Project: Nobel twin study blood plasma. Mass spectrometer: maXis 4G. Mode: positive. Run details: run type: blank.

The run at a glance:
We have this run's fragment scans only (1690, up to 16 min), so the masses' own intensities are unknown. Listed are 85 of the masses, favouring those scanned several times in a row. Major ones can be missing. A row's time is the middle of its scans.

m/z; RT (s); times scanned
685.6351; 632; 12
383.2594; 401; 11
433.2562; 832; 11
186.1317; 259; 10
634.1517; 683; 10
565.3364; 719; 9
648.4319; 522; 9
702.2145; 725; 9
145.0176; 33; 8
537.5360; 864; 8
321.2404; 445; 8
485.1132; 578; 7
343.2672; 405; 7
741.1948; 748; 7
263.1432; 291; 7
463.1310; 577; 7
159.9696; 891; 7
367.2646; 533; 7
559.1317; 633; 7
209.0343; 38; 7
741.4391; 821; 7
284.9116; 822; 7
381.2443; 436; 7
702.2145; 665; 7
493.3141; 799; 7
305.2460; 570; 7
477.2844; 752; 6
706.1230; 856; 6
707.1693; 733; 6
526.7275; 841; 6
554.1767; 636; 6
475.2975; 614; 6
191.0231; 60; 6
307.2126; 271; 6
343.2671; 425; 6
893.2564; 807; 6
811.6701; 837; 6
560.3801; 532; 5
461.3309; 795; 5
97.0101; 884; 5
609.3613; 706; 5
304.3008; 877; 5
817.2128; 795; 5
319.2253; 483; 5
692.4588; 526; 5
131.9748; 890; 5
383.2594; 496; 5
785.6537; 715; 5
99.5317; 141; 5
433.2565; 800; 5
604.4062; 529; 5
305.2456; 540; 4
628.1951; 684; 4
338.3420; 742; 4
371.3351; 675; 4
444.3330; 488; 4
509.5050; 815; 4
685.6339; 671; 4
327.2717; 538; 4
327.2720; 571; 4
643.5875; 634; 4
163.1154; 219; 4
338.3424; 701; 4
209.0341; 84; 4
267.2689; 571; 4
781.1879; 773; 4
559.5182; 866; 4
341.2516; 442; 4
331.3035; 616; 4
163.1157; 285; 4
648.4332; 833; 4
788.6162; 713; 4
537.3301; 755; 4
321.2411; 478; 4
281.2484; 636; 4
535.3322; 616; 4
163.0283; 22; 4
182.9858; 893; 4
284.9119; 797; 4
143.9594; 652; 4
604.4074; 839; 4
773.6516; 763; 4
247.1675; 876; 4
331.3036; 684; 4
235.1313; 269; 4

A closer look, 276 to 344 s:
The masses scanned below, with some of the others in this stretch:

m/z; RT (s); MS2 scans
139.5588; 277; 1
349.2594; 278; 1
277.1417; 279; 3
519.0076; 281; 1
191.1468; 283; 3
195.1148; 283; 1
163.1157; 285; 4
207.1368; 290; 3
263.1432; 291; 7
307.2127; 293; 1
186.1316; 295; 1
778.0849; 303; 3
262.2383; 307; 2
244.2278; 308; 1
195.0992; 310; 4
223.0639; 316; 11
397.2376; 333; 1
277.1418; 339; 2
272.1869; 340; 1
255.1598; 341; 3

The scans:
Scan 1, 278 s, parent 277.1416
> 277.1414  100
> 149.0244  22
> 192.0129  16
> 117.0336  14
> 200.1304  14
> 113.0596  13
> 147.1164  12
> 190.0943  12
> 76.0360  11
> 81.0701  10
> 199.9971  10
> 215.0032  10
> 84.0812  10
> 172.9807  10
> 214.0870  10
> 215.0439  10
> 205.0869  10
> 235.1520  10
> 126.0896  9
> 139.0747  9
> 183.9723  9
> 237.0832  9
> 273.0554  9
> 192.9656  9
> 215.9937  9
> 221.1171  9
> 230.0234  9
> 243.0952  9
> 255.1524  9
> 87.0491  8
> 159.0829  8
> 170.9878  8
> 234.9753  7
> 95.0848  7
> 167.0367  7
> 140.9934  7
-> Small ions: 147.1164 C11H15+, 95.0848 C7H11+, 84.0812 C5H10N+, 81.0701 C6H9+. Often a marker: 84.0812 (lysine or pipecolate immonium); isomers are possible.

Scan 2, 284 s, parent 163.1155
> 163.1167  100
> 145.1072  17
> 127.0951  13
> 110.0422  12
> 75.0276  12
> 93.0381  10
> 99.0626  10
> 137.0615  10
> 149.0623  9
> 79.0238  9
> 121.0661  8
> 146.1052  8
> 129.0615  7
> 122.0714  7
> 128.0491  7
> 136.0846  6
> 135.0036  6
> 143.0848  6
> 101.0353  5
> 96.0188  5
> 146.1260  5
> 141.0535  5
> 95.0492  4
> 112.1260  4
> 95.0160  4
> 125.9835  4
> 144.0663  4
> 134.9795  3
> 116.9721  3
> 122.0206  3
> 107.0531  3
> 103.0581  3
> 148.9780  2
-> Losses from the precursor: 2 H2O to 127.0951, C4H8 to 107.0531.

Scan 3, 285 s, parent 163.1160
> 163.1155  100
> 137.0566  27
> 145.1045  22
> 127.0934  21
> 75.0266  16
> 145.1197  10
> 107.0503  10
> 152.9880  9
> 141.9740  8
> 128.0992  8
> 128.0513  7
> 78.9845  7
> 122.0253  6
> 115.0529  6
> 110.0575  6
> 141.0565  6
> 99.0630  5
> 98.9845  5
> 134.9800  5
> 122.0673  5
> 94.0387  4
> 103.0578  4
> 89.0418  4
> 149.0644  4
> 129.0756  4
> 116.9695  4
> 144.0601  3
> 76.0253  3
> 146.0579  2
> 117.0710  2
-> Best ion formula, uncertain: C8H19OS+. This scan alone may not settle the call.

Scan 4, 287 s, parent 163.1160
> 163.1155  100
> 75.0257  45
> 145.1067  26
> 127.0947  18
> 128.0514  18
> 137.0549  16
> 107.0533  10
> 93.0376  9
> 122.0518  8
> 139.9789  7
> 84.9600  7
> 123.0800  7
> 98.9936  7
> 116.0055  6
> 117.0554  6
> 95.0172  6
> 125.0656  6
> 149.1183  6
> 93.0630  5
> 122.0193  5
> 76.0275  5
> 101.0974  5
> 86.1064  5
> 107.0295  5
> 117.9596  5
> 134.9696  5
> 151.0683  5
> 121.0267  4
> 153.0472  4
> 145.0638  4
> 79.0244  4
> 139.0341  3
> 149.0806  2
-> Best ion formula, uncertain: C8H19OS+. This scan alone may not settle the call.

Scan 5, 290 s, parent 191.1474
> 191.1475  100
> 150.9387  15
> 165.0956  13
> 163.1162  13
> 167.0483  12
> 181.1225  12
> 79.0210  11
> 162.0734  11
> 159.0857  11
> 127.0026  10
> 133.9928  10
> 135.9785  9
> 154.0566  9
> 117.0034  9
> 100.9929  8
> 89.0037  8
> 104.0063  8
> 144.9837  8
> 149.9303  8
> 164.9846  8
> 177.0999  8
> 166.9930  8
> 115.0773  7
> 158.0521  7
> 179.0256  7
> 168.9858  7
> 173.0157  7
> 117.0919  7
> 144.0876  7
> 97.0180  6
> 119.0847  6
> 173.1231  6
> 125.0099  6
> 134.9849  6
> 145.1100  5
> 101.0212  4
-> Losses from the precursor: C2H4 to 163.1162.

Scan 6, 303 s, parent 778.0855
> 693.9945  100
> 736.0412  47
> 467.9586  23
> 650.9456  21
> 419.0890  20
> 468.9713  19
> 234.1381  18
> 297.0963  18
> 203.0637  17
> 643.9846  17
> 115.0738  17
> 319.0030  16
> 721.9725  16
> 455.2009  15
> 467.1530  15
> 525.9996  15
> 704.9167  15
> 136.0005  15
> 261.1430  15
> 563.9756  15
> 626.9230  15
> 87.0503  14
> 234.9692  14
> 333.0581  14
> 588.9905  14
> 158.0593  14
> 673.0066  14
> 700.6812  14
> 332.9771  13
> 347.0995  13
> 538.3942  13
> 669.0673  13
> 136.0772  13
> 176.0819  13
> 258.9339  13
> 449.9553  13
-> Losses from the precursor: C3H6 to 736.0412.

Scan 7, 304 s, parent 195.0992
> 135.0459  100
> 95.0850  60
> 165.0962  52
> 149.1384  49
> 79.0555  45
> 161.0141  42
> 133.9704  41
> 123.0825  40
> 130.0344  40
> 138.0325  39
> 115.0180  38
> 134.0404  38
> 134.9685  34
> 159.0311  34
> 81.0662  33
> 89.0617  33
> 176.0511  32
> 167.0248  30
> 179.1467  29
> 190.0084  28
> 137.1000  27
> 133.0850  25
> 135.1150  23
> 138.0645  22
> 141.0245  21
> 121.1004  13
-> Small ions: 121.1004 C9H13+, 95.0850 C7H11+.

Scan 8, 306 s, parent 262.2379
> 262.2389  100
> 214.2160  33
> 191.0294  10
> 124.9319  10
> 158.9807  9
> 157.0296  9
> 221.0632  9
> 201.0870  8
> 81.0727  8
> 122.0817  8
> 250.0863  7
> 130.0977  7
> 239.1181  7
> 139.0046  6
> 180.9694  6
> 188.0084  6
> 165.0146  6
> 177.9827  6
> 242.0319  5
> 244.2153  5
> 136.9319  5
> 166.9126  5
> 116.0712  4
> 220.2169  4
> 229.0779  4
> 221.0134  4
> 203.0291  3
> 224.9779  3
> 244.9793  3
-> Best ion formula, uncertain: C14H32NO3+.

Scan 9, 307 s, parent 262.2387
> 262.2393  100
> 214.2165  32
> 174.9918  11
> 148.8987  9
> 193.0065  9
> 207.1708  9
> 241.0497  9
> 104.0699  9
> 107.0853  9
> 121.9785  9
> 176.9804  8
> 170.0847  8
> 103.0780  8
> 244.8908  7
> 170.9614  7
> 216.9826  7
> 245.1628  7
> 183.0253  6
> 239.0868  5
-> Best ion formula, uncertain: C14H32NO3+. This scan alone may not settle the call.

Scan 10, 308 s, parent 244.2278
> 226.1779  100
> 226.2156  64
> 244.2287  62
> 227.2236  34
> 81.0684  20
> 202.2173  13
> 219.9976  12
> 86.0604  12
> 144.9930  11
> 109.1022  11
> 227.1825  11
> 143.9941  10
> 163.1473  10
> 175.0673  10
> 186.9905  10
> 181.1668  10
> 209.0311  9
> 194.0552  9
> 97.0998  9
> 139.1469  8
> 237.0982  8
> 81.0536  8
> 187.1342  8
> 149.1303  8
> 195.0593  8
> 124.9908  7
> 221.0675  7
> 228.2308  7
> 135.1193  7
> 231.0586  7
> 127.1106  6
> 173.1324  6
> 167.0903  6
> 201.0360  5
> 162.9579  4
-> Losses from the precursor: C2H2O to 202.2173. Small ions: 86.0604 C4H8NO+.

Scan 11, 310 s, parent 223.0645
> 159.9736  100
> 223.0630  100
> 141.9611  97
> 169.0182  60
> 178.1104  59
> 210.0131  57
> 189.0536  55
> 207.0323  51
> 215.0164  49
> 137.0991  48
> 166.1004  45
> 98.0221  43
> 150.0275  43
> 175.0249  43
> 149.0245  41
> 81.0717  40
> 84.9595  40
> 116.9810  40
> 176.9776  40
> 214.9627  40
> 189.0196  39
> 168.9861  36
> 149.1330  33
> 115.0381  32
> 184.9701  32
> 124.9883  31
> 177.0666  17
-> Small ions: 115.0381 C5H7O3+.

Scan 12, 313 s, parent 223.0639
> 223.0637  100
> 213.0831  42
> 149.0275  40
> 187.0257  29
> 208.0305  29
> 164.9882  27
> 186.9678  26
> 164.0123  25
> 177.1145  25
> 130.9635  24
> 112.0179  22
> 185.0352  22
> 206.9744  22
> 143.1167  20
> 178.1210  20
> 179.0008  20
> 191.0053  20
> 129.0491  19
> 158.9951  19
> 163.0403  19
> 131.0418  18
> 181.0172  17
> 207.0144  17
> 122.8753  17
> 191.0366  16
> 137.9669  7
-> Losses from the precursor: CH4O to 191.0366, C3H6 to 181.0172.

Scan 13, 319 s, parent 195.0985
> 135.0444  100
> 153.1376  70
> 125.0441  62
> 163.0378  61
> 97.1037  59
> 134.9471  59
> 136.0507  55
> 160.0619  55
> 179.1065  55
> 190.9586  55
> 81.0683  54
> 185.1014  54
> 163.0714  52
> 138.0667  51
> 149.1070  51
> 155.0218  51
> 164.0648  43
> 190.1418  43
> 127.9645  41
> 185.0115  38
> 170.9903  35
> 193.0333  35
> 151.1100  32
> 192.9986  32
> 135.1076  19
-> Losses from the precursor: CH4O to 163.0714, H2O + NH3 to 160.0619. Small ions: 149.1070 C9H13N2+.

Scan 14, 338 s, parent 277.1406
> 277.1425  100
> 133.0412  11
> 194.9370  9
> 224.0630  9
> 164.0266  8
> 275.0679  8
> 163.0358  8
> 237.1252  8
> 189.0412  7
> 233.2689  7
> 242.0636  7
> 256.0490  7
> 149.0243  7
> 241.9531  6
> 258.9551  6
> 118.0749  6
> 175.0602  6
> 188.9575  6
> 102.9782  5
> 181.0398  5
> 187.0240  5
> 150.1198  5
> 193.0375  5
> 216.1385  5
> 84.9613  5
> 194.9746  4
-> Best ion formula, uncertain: C14H22NaO4+. This ion alone may not settle the call.

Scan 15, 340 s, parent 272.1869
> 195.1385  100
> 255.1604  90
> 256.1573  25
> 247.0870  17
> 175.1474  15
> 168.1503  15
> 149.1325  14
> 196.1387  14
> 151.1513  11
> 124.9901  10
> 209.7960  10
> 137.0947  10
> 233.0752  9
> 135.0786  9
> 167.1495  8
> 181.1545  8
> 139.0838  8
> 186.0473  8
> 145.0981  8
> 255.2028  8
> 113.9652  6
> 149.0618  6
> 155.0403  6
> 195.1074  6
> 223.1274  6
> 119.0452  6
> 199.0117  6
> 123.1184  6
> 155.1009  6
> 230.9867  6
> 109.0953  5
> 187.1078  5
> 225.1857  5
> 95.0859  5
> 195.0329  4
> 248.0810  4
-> Losses from the precursor: NH3 to 255.1604. Small ions: 149.1325 C11H17+. Formula candidates: C14H26NO4+, score 0.46.

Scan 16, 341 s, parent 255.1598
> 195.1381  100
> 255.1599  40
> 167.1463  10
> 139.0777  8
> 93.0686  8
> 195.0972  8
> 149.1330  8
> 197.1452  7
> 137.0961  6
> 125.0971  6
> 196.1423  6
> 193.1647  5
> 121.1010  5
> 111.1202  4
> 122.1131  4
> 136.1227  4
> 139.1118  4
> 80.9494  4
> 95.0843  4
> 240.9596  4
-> Best ion formula, uncertain: C14H23O4+.
Peak assignments: 121.1010 = C9H13+; 137.0961 = C9H13O+; 139.1118 = C9H15O+; 149.1330 = C11H17+; 195.1381 = C12H19O2+; 255.1599 = C14H23O4+ precursor

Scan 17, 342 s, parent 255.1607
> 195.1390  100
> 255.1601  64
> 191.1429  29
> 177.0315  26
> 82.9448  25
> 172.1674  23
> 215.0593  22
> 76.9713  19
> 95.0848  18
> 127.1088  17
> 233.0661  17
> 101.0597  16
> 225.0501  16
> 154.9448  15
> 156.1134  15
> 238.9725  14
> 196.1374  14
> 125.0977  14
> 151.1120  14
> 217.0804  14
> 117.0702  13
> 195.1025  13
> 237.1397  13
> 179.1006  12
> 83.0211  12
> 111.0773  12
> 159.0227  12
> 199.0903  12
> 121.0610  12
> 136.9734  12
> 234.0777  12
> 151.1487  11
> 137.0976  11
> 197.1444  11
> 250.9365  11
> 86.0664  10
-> Best ion formula, uncertain: C14H23O4+. This scan alone may not settle the call. Much of the strong signal is not assigned to this ion.

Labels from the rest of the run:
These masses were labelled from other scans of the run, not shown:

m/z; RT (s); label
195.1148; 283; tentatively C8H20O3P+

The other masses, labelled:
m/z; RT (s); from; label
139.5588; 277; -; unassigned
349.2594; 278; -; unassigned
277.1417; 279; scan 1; unassigned
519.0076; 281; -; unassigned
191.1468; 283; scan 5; unassigned
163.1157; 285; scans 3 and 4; tentatively C8H19OS+
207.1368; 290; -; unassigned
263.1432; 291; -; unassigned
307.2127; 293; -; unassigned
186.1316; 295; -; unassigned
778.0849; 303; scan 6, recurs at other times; unassigned (perhaps background, or a peak's tail)
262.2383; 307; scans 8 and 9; tentatively C14H32NO3+
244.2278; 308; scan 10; unassigned
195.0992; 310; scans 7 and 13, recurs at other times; unassigned (perhaps background, or a peak's tail)
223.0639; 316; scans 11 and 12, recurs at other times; unassigned (perhaps background, or a peak's tail)
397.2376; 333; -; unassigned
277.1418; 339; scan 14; tentatively C14H22NaO4+
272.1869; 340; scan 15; unassigned
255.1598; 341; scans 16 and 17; tentatively C14H23O4+